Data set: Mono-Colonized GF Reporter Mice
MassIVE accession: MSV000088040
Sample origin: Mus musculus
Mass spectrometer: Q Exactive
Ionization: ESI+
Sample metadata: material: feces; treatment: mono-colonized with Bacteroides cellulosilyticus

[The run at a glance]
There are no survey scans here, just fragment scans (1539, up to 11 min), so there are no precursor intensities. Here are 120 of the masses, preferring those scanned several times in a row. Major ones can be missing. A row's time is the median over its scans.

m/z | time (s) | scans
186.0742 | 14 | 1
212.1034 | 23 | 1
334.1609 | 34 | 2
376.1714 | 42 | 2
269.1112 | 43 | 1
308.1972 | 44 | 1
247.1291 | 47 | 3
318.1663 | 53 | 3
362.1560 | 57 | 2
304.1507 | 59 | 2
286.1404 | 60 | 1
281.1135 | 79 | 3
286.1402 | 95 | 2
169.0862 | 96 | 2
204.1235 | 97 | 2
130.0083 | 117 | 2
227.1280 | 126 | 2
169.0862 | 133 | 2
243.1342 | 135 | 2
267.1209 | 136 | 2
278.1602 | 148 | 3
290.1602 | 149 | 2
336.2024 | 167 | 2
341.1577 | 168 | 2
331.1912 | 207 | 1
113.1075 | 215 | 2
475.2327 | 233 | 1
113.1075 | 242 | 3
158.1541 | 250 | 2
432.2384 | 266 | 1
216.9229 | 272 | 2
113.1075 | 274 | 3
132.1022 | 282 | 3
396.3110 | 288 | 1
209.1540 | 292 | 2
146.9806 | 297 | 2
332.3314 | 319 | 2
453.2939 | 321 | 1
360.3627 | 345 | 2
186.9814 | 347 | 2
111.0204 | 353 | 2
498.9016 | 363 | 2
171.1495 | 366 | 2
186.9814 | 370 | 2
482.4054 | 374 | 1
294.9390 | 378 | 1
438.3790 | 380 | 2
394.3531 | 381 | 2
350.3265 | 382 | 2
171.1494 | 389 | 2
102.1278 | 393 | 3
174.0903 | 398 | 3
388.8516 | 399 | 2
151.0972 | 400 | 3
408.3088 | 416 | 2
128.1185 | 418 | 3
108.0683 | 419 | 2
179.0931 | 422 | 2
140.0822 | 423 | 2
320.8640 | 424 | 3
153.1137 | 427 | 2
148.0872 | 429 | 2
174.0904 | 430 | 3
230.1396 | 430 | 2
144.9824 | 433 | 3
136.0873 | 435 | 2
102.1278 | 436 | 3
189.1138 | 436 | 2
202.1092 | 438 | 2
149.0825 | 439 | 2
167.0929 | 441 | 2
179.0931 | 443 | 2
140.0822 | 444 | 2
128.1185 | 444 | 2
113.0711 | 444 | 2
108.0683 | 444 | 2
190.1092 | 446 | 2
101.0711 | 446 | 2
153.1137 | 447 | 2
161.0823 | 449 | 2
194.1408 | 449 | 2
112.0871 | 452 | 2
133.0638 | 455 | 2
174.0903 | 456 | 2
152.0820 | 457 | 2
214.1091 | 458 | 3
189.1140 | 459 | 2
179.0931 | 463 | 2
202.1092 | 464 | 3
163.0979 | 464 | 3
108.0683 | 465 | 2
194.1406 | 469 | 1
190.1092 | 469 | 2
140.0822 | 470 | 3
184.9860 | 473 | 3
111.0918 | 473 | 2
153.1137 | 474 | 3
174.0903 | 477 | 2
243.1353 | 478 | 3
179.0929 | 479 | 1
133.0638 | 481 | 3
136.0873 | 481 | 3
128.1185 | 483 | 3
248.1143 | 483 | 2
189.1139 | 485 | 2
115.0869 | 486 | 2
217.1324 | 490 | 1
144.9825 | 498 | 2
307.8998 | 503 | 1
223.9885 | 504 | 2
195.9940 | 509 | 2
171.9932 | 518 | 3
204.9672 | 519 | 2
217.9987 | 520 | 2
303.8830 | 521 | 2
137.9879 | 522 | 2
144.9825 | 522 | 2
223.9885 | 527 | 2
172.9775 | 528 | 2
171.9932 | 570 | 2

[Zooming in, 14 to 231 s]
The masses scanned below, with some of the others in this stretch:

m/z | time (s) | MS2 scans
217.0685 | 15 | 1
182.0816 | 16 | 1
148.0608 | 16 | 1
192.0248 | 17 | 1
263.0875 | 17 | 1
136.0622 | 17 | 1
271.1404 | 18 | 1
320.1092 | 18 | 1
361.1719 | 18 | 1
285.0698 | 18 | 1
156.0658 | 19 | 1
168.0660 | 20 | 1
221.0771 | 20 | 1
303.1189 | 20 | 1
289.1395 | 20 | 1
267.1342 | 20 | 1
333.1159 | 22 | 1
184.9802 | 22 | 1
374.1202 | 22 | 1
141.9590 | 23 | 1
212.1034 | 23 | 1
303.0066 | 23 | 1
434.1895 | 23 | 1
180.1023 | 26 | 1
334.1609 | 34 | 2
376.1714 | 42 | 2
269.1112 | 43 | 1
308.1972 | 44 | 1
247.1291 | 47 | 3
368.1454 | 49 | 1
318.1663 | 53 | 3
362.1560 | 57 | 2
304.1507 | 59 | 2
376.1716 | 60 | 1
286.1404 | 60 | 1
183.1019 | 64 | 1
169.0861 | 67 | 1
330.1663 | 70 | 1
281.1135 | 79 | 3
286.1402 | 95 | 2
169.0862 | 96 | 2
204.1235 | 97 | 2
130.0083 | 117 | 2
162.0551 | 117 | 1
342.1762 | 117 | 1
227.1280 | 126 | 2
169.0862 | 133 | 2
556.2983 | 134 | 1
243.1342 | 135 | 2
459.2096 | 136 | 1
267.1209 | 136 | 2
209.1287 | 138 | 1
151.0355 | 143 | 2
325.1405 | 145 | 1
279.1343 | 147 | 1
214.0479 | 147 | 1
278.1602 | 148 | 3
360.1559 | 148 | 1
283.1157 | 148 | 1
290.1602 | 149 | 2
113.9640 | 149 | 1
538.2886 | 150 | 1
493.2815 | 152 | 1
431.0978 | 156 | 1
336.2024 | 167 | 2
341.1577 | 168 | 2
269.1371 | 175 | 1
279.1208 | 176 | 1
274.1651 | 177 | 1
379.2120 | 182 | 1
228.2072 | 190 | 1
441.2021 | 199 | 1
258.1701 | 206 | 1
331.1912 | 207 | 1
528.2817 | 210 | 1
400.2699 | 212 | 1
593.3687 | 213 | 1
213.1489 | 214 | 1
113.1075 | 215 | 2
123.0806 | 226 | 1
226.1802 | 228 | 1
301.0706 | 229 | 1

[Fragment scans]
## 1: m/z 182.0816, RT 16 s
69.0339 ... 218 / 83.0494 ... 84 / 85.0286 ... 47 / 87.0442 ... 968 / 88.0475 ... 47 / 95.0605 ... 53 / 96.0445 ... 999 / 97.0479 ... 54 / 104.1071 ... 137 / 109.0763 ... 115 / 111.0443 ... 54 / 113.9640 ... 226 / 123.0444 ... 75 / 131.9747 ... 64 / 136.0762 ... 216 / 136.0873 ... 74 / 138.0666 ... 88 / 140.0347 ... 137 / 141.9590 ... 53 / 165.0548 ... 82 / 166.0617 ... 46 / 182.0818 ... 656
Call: Likely Tyrosine, NC(Cc1ccc(O)cc1)C(=O)O (C9H11NO3, [M+H]+). A better scan would help confirm this.
Structure candidates for C9H11NO3 [M+H]+, most likely first:
  Tyrosine, NC(Cc1ccc(O)cc1)C(=O)O: 0.85
  something else: 0.15
Fragment ions:
  182.0818 C9H12NO3+ precursor
  165.0548 C9H9O3+ (NH3 lost)
  140.0347 C6H6NO3+ (C3H6 lost)
  136.0762 C8H10NO+ tyrosine immonium
  123.0444 C7H7O2+ (C2H5NO lost)
  111.0443 C6H7O2+ (C3H5NO lost)
  96.0445 C5H6NO+ (C4H6O2 lost)
  87.0442 C4H7O2+ (C5H5NO lost)
  85.0286 C4H5O2+ (C5H7NO lost)
  83.0494 C5H7O+ (C4H5NO2 lost)
  69.0339 C4H5O+

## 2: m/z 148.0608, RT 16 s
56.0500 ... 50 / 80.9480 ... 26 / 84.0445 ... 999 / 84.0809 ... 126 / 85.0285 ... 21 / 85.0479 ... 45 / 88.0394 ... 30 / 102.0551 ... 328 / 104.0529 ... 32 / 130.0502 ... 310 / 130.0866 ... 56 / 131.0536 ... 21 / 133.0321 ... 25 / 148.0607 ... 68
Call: Neutral formula C5H9NO4 ([M+H]+); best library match glutamic acid, SMILES C(CC(N)C(=O)O)C(=O)O.
Fragment ions:
  148.0607 C5H10NO4+ precursor
  130.0502 C5H8NO3+ (H2O lost)
  102.0551 C4H8NO2+ (CH2O2 lost)
  85.0285 C4H5O2+ (CH5NO2 lost)
  84.0445 C4H6NO+ (CH2O2 + H2O lost)
  56.0500 C3H6N+ (C2H4O4 lost)

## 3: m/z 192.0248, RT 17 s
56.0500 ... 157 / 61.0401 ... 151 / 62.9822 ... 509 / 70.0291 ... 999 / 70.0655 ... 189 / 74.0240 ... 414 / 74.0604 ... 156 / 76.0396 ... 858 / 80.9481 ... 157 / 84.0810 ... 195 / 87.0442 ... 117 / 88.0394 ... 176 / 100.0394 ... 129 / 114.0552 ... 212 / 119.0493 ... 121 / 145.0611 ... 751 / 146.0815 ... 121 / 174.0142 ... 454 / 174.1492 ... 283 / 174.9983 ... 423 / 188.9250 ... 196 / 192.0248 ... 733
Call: Comes out with scan 2, and the two masses fit one molecule, C5H9NO4, as [M+H]+ there and [M+2Na-H]+ here. Going by this scan only: Mass differences fit NH3 to 174.9983, H2O to 174.0142, C5H7NO3 to 62.9822.

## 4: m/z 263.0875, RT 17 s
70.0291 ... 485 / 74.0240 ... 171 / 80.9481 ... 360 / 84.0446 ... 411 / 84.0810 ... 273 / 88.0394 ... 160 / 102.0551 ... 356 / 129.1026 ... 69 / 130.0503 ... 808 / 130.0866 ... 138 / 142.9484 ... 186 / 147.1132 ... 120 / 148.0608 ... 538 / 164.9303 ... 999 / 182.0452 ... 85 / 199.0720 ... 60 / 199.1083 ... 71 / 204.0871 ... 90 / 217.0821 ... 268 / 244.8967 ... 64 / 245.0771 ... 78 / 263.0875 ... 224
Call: The ion is C9H15N2O7+.
Fragment ions:
  263.0875 C9H15N2O7+ precursor
  245.0771 C9H13N2O6+ (H2O lost)
  217.0821 C8H13N2O5+ (CH2O2 lost)
  204.0871 C8H14NO5+ (CHNO2 lost)
  199.0720 C8H11N2O4+ (CH2O2 + H2O lost)
  182.0452 C8H8NO4+
  148.0608 C5H10NO4+
  147.1132 C6H15N2O2+
  130.0866 C6H12NO2+
  130.0503 C5H8NO3+
  129.1026 C6H13N2O+
  102.0551 C4H8NO2+
  88.0394 C3H6NO2+
  84.0810 C5H10N+
  84.0446 C4H6NO+
  74.0240 C2H4NO2+
  70.0291 C3H4NO+

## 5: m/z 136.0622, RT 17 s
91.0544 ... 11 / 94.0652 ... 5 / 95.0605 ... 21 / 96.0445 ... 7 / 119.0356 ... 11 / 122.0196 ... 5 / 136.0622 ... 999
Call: Best ion formula, uncertain: C5H6N5+.

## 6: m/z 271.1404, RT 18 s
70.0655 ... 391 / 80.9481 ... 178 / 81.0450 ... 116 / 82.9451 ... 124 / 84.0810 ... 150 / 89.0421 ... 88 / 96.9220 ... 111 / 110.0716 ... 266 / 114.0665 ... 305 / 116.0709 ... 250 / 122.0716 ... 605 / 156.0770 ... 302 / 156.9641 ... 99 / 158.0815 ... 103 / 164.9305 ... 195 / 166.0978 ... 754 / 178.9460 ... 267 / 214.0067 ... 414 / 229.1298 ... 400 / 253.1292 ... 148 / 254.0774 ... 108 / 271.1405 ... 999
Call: Tentatively CC(=O)NC(CCCNc1nc(O)c(C)[nH]1)C(=O)O (C11H18N4O4, [M+H]+).
Structure candidates for C11H18N4O4 [M+H]+, most likely first:
  CC(=O)NC(CCCNc1nc(O)c(C)[nH]1)C(=O)O: 0.57
  something else: 0.43
Fragment ions:
  271.1405 C11H19N4O4+ precursor
  253.1292 C11H17N4O3+ (H2O lost)
  229.1298 C9H17N4O3+ (C2H2O lost)
  166.0978 C8H12N3O+
  158.0815 C7H12NO3+
  156.0770 C6H10N3O2+
  122.0716 C6H8N3+
  116.0709 C5H10NO2+
  114.0665 C4H8N3O+
  110.0716 C5H8N3+
  84.0810 C5H10N+
  81.0450 C4H5N2+
  70.0655 C4H8N+

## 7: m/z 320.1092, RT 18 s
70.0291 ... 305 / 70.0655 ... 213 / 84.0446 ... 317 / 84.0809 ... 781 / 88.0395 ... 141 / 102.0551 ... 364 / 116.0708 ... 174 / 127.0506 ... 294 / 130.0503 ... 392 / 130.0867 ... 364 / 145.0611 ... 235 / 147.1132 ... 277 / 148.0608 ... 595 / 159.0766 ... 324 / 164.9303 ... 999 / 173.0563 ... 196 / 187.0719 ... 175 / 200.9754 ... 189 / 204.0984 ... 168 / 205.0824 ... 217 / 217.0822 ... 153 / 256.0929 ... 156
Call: The ion is C11H18N3O8+.
Fragment ions:
  256.0929 C10H14N3O5+ (CH2O2 + H2O lost)
  217.0822 C8H13N2O5+
  205.0824 C7H13N2O5+
  204.0984 C7H14N3O4+
  187.0719 C7H11N2O4+
  173.0563 C6H9N2O4+
  159.0766 C6H11N2O3+
  148.0608 C5H10NO4+
  147.1132 C6H15N2O2+
  145.0611 C5H9N2O3+
  130.0867 C6H12NO2+
  130.0503 C5H8NO3+
  127.0506 C5H7N2O2+
  116.0708 C5H10NO2+
  102.0551 C4H8NO2+
  88.0395 C3H6NO2+
  84.0809 C5H10N+
  84.0446 C4H6NO+
  70.0655 C4H8N+
  70.0291 C3H4NO+

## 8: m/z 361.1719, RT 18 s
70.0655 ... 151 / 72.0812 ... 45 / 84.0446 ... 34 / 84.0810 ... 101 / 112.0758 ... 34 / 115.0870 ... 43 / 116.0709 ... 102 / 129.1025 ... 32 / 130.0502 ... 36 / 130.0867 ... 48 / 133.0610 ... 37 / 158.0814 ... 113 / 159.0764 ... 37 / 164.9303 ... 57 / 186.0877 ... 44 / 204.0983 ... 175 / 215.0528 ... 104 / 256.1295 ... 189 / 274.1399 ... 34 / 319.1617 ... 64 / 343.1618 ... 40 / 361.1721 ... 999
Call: Best ion formula, uncertain: C14H25N4O7+.
Structure candidates for C14H24N4O7 [M+H]+, most likely first:
  CC(=O)NC(CCCN=C1NC(=O)C(CC(O)C(O)CO)N1)C(=O)O (in silico): 0.18
  something else: 0.82
Fragment ions:
  361.1721 C14H25N4O7+ precursor
  343.1618 C14H23N4O6+ (H2O lost)
  319.1617 C12H23N4O6+ (C2H2O lost)
  274.1399 C11H20N3O5+ (C3H5NO2 lost)
  256.1295 C11H18N3O4+
  204.0983 C7H14N3O4+
  186.0877 C7H12N3O3+
  159.0764 C6H11N2O3+
  158.0814 C7H12NO3+
  133.0610 C4H9N2O3+
  130.0867 C6H12NO2+
  130.0502 C5H8NO3+
  129.1025 C6H13N2O+
  116.0709 C5H10NO2+
  115.0870 C5H11N2O+
  112.0758 C6H10NO+
  84.0810 C5H10N+
  84.0446 C4H6NO+
  72.0812 C4H10N+
  70.0655 C4H8N+

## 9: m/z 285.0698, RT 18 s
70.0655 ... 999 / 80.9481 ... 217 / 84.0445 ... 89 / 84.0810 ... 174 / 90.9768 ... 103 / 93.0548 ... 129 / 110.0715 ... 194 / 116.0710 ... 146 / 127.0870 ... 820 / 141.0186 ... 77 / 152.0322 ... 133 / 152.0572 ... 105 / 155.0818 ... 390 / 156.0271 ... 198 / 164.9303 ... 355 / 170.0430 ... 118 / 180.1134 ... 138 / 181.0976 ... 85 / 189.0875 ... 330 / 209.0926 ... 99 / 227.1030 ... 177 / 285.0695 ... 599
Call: [M+Na]+ of C9H14N2O7; a weak lead is Asp-Glu, NC(CC(=O)O)C(=O)NC(CCC(=O)O)C(=O)O or something close to it.
Fragment ions:
  285.0695 C9H14N2NaO7+ precursor
  189.0875 C7H13N2O4+ (C2HNaO3 lost)
  170.0430 C5H9NNaO4+
  156.0271 C4H7NNaO4+
  155.0818 C7H11N2O2+
  152.0322 C5H7NNaO3+
  141.0186 C6H5O4+
  127.0870 C6H11N2O+
  116.0710 C5H10NO2+
  93.0548 C3H9O3+
  84.0810 C5H10N+
  84.0445 C4H6NO+
  70.0655 C4H8N+

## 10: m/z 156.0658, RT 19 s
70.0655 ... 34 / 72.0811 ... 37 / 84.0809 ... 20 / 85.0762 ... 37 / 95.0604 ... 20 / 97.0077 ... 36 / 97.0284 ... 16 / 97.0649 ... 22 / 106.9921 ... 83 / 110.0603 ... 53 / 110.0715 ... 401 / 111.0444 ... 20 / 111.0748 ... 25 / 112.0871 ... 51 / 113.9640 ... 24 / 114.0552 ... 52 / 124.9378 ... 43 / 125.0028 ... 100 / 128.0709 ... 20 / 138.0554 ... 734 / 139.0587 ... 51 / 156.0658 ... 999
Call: Best ion formula, uncertain: C7H10NO3+. This spectrum alone may not be enough to confirm it.
Fragment ions:
  156.0658 C7H10NO3+ precursor
  138.0554 C7H8NO2+ (H2O lost)
  114.0552 C5H8NO2+ (C2H2O lost)
  110.0603 C6H8NO+ (CH2O2 lost)
  72.0811 C4H10N+ (C3O3 lost)
  70.0655 C4H8N+ (C3H2O3 lost)

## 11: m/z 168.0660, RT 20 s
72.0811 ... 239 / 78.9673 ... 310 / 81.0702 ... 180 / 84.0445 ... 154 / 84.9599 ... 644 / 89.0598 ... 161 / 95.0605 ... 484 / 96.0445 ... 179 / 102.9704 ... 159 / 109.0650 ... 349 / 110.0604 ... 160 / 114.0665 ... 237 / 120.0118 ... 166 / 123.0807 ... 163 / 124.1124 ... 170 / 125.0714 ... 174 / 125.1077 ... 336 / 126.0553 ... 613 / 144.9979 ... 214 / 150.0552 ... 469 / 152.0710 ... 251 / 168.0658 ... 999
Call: Likely formula C8H9NO3 ([M+H]+, ion C8H10NO3+).

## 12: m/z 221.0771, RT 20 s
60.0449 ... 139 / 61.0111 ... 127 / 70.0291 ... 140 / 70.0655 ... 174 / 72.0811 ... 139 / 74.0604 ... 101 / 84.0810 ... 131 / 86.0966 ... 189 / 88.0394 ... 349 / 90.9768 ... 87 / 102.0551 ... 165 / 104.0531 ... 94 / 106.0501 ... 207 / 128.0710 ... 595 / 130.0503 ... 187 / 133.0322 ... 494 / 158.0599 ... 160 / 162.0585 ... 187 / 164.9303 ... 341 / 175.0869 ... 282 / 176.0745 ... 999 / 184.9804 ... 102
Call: Likely formula C7H12N2O6 ([M+H]+, ion C7H13N2O6+). Some main peaks are unassigned, so the spectrum may be mixed.

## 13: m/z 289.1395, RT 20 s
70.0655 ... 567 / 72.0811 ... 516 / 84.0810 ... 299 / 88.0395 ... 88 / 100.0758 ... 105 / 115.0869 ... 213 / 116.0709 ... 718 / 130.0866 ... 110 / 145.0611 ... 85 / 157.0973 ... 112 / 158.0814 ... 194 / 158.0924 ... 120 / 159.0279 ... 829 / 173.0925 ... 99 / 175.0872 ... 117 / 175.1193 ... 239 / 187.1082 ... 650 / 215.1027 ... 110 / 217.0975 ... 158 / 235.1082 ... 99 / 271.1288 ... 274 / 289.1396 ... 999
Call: Likely formula C12H20N2O6 ([M+H]+, ion C12H21N2O6+). Class: Diazines. A better scan would help confirm this.
Structure candidates for C12H20N2O6 [M+H]+, most likely first:
  4-[6-(2,3,4-trihydroxybutyl)pyrazin-2-yl]butane-1,2,3-triol, OCC(O)C(O)Cc1cncc(CC(O)C(O)CO)n1: 0.08
  4-[5-(2,3,4-trihydroxybutyl)pyrazin-2-yl]butane-1,2,3-triol, OCC(O)C(O)Cc1cnc(CC(O)C(O)CO)cn1 (in silico): 0.06
  1-[5-(3,4-dihydroxybutyl)pyrazin-2-yl]butane-1,2,3,4-tetrol, OCC(O)CCc1cnc(C(O)C(O)C(O)CO)cn1: 0.04
  something else: 0.82
Fragment ions:
  289.1396 C12H21N2O6+ precursor
  271.1288 C12H19N2O5+ (H2O lost)
  235.1082 C12H15N2O3+ (3 H2O lost)
  217.0975 C12H13N2O2+
  215.1027 C9H15N2O4+ (C3H6O2 lost)
  187.1082 C8H15N2O3+
  175.0872 C10H11N2O+
  173.0925 C7H13N2O3+
  158.0814 C7H12NO3+
  157.0973 C7H13N2O2+
  145.0611 C5H9N2O3+
  130.0866 C6H12NO2+
  116.0709 C5H10NO2+
  115.0869 C5H11N2O+
  100.0758 C5H10NO+
  88.0395 C3H6NO2+
  84.0810 C5H10N+
  72.0811 C4H10N+
  70.0655 C4H8N+

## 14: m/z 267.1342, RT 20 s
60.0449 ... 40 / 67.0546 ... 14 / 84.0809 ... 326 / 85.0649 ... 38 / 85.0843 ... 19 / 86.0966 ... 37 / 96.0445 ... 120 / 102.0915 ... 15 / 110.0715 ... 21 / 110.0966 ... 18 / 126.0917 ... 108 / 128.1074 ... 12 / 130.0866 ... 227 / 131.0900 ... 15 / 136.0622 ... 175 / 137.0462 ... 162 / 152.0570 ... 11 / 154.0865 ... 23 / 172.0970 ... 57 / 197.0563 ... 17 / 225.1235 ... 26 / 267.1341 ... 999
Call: The ion is C13H19N2O4+. Class: Carboxylic acids and derivatives. A better scan would help confirm this.
Structure candidates for C13H18N2O4 [M+H]+, most likely first:
  CC(=O)NC(CCCCn1ccc(=O)cc1)C(=O)O (in silico): 0.10
  CC(=O)NC(CCCC[n+]1cccc(O)c1)C(=O)[O-] (in silico): 0.03
  something else: 0.87
Fragment ions:
  267.1341 C13H19N2O4+ precursor
  225.1235 C11H17N2O3+ (C2H2O lost)
  197.0563 C8H9N2O4+ (C5H10 lost)
  172.0970 C8H14NO3+ (C5H5NO lost)
  154.0865 C8H12NO2+
  130.0866 C6H12NO2+
  126.0917 C7H12NO+
  110.0966 C7H12N+
  102.0915 C5H12NO+
  96.0445 C5H6NO+
  86.0966 C5H12N+
  85.0649 C5H9O+
  84.0809 C5H10N+
  67.0546 C5H7+
  60.0449 C2H6NO+

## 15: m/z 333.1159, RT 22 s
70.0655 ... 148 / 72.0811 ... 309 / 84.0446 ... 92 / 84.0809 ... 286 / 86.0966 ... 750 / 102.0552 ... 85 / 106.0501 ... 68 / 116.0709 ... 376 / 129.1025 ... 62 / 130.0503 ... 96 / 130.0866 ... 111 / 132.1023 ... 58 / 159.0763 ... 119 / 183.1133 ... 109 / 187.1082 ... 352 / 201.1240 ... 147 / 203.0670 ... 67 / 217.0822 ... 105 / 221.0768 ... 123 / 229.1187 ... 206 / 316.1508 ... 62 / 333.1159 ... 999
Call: Small ions: 159.0763 C6H11N2O3+, 132.1023 C6H14NO2+, 130.0866 C6H12NO2+, 130.0503 C5H8NO3+, 129.1025 C6H13N2O+, 116.0709 C5H10NO2+, 106.0501 C3H8NO3+, 102.0552 C4H8NO2+, 86.0966 C5H12N+, 84.0809 C5H10N+, 84.0446 C4H6NO+, 72.0811 C4H10N+, 70.0655 C4H8N+. Possible markers: 86.0966 (leucine or isoleucine immonium), 84.0809 (lysine or pipecolate immonium), 70.0655 (proline immonium). Formula candidates: C10H17N6O7+ 0.30.

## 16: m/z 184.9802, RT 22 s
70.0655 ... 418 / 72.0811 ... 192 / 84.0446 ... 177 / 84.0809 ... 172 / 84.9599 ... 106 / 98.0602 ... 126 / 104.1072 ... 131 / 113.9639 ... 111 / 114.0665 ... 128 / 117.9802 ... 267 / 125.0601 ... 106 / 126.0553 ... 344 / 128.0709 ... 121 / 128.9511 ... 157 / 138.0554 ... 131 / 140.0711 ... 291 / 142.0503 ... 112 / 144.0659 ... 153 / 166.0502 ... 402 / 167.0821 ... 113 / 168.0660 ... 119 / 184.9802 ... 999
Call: Unknown.

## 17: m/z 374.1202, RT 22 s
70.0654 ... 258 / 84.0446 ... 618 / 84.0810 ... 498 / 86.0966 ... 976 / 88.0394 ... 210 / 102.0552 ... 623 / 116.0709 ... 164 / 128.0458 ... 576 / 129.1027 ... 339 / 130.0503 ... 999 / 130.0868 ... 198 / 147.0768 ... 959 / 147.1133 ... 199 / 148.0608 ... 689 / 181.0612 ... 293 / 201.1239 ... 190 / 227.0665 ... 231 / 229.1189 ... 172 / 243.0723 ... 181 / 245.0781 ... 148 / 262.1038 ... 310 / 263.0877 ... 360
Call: Likely formula C14H19N3O9 ([M+H]+, ion C14H20N3O9+).
Fragment ions:
  263.0877 C9H15N2O7+
  262.1038 C9H16N3O6+
  245.0781 C9H13N2O6+
  243.0723 C7H15O9+
  229.1189 C10H17N2O4+
  227.0665 C9H11N2O5+
  201.1239 C9H17N2O3+
  181.0612 C8H9N2O3+
  148.0608 C5H10NO4+
  147.1133 C6H15N2O2+
  147.0768 C5H11N2O3+
  130.0868 C6H12NO2+
  130.0503 C5H8NO3+
  129.1027 C6H13N2O+
  128.0458 C4H6N3O2+
  116.0709 C5H10NO2+
  102.0552 C4H8NO2+
  88.0394 C3H6NO2+
  86.0966 C5H12N+
  84.0810 C5H10N+
  84.0446 C4H6NO+
  70.0654 C4H8N+

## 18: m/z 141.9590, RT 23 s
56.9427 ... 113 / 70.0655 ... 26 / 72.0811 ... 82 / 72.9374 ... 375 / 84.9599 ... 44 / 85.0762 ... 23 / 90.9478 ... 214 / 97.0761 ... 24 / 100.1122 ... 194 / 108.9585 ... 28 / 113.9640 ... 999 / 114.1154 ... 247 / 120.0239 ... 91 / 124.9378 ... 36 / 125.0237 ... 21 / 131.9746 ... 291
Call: Reads as inorganic or metal-containing ion.

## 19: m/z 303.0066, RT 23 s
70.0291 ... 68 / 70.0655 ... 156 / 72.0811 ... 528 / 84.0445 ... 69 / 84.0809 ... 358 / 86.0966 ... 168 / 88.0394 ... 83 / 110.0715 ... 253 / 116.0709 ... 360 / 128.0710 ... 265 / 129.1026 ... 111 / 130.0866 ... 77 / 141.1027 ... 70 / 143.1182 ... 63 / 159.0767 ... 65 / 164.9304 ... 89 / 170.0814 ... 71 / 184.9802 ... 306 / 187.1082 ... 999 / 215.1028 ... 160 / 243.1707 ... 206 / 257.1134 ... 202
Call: Small ions: 88.0394 C3H6NO2+, 86.0966 C5H12N+, 84.0809 C5H10N+, 84.0445 C4H6NO+, 72.0811 C4H10N+, 70.0655 C4H8N+, 70.0291 C3H4NO+. Possible markers: 86.0966 (leucine or isoleucine immonium), 84.0809 (lysine or pipecolate immonium), 70.0655 (proline immonium).

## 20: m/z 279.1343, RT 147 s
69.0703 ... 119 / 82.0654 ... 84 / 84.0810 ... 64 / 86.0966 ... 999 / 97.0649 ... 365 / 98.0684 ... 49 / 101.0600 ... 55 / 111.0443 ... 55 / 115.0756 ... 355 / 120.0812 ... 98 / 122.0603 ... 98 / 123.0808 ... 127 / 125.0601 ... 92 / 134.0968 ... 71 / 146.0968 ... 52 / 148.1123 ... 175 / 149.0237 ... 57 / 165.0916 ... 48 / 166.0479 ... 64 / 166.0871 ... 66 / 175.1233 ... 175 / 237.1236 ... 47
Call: Formula candidates: C14H19N2O4+ 0.69. If right, neutral C14H18N2O4, [M+H]+. Under C14H19N2O4+: fragments: 237.1236 C12H17N2O3+, 175.1233 C11H15N2+, 166.0871 C9H12NO2+, 165.0916 C10H13O2+, 149.0237 C8H5O3+, 148.1123 C10H14N+, 146.0968 C10H12N+, 134.0968 C9H12N+, 125.0601 C7H9O2+, 123.0808 C8H11O+, 122.0603 C7H8NO+, 120.0812 C8H10N+, 115.0756 C6H11O2+, 111.0443 C6H7O2+, 101.0600 C5H9O2+, 97.0649 C6H9O+, 86.0966 C5H12N+, 84.0810 C5H10N+, 82.0654 C5H8N+, 69.0703 C5H9+.

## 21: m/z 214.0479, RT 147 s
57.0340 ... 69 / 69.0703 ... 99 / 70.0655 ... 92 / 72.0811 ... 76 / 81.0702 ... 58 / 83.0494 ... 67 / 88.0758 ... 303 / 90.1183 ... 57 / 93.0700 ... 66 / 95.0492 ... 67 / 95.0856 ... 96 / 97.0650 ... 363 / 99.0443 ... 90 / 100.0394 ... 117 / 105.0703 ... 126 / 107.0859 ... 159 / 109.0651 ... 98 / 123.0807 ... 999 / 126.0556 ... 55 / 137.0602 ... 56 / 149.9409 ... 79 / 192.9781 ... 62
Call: The ion is C10H9NNaO3+. Another ion of the same compound would help confirm this. Some main peaks are unassigned, so the spectrum may be mixed.

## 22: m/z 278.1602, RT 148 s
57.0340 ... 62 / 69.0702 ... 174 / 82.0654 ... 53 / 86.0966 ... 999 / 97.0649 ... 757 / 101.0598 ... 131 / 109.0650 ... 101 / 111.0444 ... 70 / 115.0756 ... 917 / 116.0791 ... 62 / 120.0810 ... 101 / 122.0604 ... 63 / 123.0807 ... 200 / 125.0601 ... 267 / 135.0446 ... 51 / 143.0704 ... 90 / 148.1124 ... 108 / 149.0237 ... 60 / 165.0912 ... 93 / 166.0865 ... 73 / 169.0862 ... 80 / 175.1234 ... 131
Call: The ion is C12H24NO6+. A better scan would help confirm this.
Fragment ions:
  169.0862 C9H13O3+
  166.0865 C9H12NO2+
  165.0912 C10H13O2+
  149.0237 C8H5O3+
  143.0704 C7H11O3+
  135.0446 C8H7O2+
  125.0601 C7H9O2+
  123.0807 C8H11O+
  115.0756 C6H11O2+
  111.0444 C6H7O2+
  109.0650 C7H9O+
  101.0598 C5H9O2+
  97.0649 C6H9O+
  69.0702 C5H9+
  57.0340 C3H5O+

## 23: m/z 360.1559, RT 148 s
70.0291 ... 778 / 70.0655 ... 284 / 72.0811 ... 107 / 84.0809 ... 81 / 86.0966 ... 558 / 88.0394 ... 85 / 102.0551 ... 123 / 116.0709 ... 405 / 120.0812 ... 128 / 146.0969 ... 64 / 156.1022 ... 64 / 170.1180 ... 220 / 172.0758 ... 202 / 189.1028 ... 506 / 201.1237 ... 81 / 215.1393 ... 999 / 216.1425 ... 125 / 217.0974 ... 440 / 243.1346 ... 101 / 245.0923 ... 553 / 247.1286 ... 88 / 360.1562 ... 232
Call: The ion is C18H22N3O5+. Another ion of the same compound would help confirm this.
Fragment ions:
  360.1562 C18H22N3O5+ precursor
  245.0923 C13H13N2O3+
  217.0974 C12H13N2O2+
  201.1237 C9H17N2O3+
  189.1028 C11H13N2O+
  172.0758 C11H10NO+
  170.1180 C9H16NO2+
  156.1022 C8H14NO2+
  146.0969 C10H12N+
  120.0812 C8H10N+
  116.0709 C5H10NO2+
  102.0551 C4H8NO2+
  88.0394 C3H6NO2+
  86.0966 C5H12N+
  84.0809 C5H10N+
  72.0811 C4H10N+
  70.0655 C4H8N+
  70.0291 C3H4NO+

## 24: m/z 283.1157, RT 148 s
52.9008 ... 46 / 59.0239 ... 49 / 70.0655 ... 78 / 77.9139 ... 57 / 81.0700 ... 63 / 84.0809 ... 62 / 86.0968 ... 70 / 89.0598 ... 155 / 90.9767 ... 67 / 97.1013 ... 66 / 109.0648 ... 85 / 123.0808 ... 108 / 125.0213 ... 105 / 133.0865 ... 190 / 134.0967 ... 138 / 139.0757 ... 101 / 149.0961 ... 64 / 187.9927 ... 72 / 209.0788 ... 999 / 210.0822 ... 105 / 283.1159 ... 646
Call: Likely formula C12H20O6 ([M+Na]+, ion C12H20NaO6+).
Structure candidates for C12H20O6 [M+Na]+, most likely first:
  Cinbotolide D, CC1C(=O)OC(C)(C2OC(C)(O)C(O)C2C)C1O: 0.06
  1,2,3-tripropanoylglycerol, CCC(=O)OCC(COC(=O)CC)OC(=O)CC: 0.06
  something else: 0.88
Fragment ions:
  283.1159 C12H20NaO6+ precursor
  209.0788 C9H14NaO4+ (C3H6O2 lost)
  149.0961 C10H13O+
  139.0757 C8H11O2+
  133.0865 C6H13O3+
  125.0213 C4H6NaO3+
  123.0808 C8H11O+
  109.0648 C7H9O+
  97.1013 C7H13+
  89.0598 C4H9O2+
  81.0700 C6H9+

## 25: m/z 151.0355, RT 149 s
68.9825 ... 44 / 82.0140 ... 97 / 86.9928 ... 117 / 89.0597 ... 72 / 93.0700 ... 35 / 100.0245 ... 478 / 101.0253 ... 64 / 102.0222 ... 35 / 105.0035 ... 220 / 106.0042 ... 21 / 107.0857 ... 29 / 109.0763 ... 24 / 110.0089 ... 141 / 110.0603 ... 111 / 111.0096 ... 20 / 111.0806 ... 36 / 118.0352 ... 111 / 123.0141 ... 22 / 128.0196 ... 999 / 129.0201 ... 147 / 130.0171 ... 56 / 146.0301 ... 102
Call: Reads as magnesium adduct ion (MgC5H7N2O2+).

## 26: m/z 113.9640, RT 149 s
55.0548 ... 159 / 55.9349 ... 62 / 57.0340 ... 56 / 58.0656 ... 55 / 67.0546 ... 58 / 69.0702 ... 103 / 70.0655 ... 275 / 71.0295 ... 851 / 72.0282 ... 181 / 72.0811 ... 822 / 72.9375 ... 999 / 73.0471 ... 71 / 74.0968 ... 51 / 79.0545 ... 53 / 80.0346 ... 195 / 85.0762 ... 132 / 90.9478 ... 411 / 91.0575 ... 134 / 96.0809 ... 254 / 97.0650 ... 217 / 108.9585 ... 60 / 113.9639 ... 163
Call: No annotation.

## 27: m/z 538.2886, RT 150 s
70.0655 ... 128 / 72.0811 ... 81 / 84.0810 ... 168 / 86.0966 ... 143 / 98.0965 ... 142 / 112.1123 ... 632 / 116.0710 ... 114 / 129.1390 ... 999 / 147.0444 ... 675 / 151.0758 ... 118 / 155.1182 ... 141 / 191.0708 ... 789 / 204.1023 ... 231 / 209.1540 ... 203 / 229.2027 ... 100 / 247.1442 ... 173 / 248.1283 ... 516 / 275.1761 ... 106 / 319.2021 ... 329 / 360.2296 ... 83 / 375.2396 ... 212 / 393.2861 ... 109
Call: Best ion formula, uncertain: C24H44NO12+. A better scan would help confirm this.
Fragment ions:
  393.2861 C20H41O7+
  375.2396 C19H35O7+
  248.1283 C14H18NO3+
  209.1540 C13H21O2+
  204.1023 C12H14NO2+
  191.0708 C11H11O3+
  151.0758 C9H11O2+
  147.0444 C9H7O2+

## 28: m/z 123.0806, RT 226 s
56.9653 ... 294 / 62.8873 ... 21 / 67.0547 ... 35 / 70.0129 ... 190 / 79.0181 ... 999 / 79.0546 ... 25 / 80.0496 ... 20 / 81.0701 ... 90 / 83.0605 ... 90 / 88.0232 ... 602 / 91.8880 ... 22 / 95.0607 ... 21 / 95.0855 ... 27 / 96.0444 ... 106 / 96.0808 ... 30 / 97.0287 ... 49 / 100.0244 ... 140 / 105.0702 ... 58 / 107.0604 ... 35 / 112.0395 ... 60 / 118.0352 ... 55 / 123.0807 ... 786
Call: Likely formula C8H10O ([M+H]+, ion C8H11O+).

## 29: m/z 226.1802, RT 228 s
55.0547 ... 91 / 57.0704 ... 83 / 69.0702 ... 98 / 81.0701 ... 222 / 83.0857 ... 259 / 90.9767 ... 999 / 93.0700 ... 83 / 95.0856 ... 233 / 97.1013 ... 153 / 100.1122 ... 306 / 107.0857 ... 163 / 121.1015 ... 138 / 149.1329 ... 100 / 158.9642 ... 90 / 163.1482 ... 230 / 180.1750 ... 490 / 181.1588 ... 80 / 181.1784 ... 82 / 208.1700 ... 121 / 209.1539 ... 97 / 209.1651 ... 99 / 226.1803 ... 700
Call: Best ion formula, uncertain: C13H24NO2+.
Fragment ions:
  226.1803 C13H24NO2+ precursor
  209.1539 C13H21O2+ (NH3 lost)
  208.1700 C13H22NO+ (H2O lost)
  181.1588 C12H21O+ (CH3NO lost)
  180.1750 C12H22N+ (CH2O2 lost)
  163.1482 C12H19+ (CH5NO2 lost)
  149.1329 C11H17+ (C2H7NO2 lost)
  121.1015 C9H13+
  107.0857 C8H11+
  100.1122 C6H14N+
  97.1013 C7H13+
  95.0856 C7H11+
  93.0700 C7H9+
  83.0857 C6H11+
  81.0701 C6H9+
  69.0702 C5H9+
  57.0704 C4H9+
  55.0547 C4H7+

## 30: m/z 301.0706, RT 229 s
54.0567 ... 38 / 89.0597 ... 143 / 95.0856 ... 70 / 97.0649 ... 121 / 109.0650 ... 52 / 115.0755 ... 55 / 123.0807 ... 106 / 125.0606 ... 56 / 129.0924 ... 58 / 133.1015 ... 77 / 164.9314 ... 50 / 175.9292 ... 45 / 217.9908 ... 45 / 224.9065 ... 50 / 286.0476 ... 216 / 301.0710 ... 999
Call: The ion is C16H13O6+.

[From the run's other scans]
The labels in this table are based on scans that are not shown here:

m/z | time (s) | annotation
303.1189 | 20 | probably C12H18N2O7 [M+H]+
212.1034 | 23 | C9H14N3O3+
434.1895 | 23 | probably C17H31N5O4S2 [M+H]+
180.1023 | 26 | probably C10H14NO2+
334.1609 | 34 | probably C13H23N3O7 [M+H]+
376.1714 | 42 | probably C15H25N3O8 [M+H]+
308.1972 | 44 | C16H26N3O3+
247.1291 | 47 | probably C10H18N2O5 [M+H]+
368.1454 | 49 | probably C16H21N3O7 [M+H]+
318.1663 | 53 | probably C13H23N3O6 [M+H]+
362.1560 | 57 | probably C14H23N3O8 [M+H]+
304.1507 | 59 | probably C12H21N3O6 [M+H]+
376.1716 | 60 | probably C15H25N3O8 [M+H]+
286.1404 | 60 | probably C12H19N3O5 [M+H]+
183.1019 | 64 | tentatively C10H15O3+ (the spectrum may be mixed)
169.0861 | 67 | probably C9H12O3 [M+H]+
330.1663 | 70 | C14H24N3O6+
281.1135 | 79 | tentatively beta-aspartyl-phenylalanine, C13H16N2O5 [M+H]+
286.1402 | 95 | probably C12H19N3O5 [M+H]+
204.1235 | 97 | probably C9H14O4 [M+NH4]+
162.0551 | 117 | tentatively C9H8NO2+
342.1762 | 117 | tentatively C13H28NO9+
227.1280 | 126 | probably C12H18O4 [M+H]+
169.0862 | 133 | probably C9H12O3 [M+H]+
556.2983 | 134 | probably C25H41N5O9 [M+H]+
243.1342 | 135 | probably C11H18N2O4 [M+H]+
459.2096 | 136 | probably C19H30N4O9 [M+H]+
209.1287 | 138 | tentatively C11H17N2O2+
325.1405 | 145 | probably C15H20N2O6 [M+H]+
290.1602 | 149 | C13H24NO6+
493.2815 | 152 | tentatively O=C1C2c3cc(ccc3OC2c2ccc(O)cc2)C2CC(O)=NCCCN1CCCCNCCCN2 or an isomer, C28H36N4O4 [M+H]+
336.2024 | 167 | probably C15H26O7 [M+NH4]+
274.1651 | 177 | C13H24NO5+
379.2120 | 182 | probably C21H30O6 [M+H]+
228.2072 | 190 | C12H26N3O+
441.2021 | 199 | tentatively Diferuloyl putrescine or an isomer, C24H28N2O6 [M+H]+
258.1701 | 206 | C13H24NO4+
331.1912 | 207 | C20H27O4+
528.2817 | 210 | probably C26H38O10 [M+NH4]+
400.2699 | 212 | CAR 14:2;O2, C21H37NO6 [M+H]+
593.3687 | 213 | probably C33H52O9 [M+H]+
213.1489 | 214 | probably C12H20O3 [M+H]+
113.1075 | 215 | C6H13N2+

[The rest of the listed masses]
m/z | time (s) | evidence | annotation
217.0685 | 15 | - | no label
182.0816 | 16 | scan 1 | likely Tyrosine, C9H11NO3 [M+H]+
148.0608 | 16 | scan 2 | putatively glutamic acid, C5H9NO4 [M+H]+
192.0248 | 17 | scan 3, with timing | probably [M+2Na-H]+ of the molecule that gives 148.0608 (putatively glutamic acid)
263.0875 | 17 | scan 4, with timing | probably [M+H]+ of the molecule that gives 285.0698 (tentatively Asp-Glu or an isomer)
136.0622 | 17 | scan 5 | tentatively C5H6N5+
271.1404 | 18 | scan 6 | tentatively CC(=O)NC(CCCNc1nc(O)c(C)[nH]1)C(=O)O, C11H18N4O4 [M+H]+
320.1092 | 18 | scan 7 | C11H18N3O8+
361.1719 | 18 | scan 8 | tentatively C14H25N4O7+
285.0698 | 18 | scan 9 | tentatively Asp-Glu or an isomer, C9H14N2O7 [M+Na]+
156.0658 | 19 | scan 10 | tentatively C7H10NO3+
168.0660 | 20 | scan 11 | probably C8H9NO3 [M+H]+
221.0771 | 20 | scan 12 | probably C7H12N2O6 [M+H]+ (the spectrum may be mixed)
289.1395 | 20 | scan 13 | probably C12H20N2O6 [M+H]+
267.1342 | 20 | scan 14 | probably C13H19N2O4+
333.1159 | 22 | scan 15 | no label
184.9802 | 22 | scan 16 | no label
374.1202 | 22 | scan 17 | probably C14H19N3O9 [M+H]+
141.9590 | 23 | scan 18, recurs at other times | probably an inorganic or metal-containing ion (perhaps background, or a peak's tail)
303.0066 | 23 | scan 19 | no label
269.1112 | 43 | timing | probably [M+Na]+ of the molecule that gives 247.1291 (C10H18N2O5)
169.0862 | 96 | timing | probably [M+H-H2O]+ of the molecule that gives 204.1235 (C9H14O4)
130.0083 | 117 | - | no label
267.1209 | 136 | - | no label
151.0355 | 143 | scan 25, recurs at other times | probably a magnesium adduct ion (perhaps background, or a peak's tail)
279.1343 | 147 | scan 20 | no label
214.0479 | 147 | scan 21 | probably C10H9NNaO3+ (the spectrum may be mixed)
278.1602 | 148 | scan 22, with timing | probably [M+NH4]+ of the molecule that gives 283.1157 (C12H20O6)
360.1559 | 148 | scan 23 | probably C18H22N3O5+
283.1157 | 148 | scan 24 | probably C12H20O6 [M+Na]+
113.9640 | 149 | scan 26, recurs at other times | no label (perhaps background, or a peak's tail)
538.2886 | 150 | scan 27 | tentatively C24H44NO12+
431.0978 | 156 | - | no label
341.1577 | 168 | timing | probably [M+Na]+ of the molecule that gives 336.2024 (C15H26O7)
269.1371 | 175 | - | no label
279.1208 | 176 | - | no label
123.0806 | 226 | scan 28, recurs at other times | probably C8H10O [M+H]+ (perhaps background, or a peak's tail)
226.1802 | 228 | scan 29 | tentatively C13H24NO2+
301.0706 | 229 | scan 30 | probably C16H13O6+

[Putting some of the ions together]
- At 16 s, 2 masses probably come from one molecule, putatively glutamic acid (C5H9NO4): 148.0608 [M+H]+ and 192.0248 [M+2Na-H]+.
- At 18 s, 2 masses probably come from one molecule, tentatively Asp-Glu or an isomer (C9H14N2O7): 285.0698 [M+Na]+ and 263.0875 [M+H]+.
- At 47 s, 2 masses probably come from one molecule, C10H18N2O5: 247.1291 [M+H]+ and 269.1112 [M+Na]+.
- At 97 s, 2 masses probably come from one molecule, C9H14O4: 204.1235 [M+NH4]+ and 169.0862 [M+H-H2O]+.
- At 148 s, 2 masses probably come from one molecule, C12H20O6: 283.1157 [M+Na]+ and 278.1602 [M+NH4]+.
- At 167 s, 2 masses probably come from one molecule, C15H26O7: 336.2024 [M+NH4]+ and 341.1577 [M+Na]+.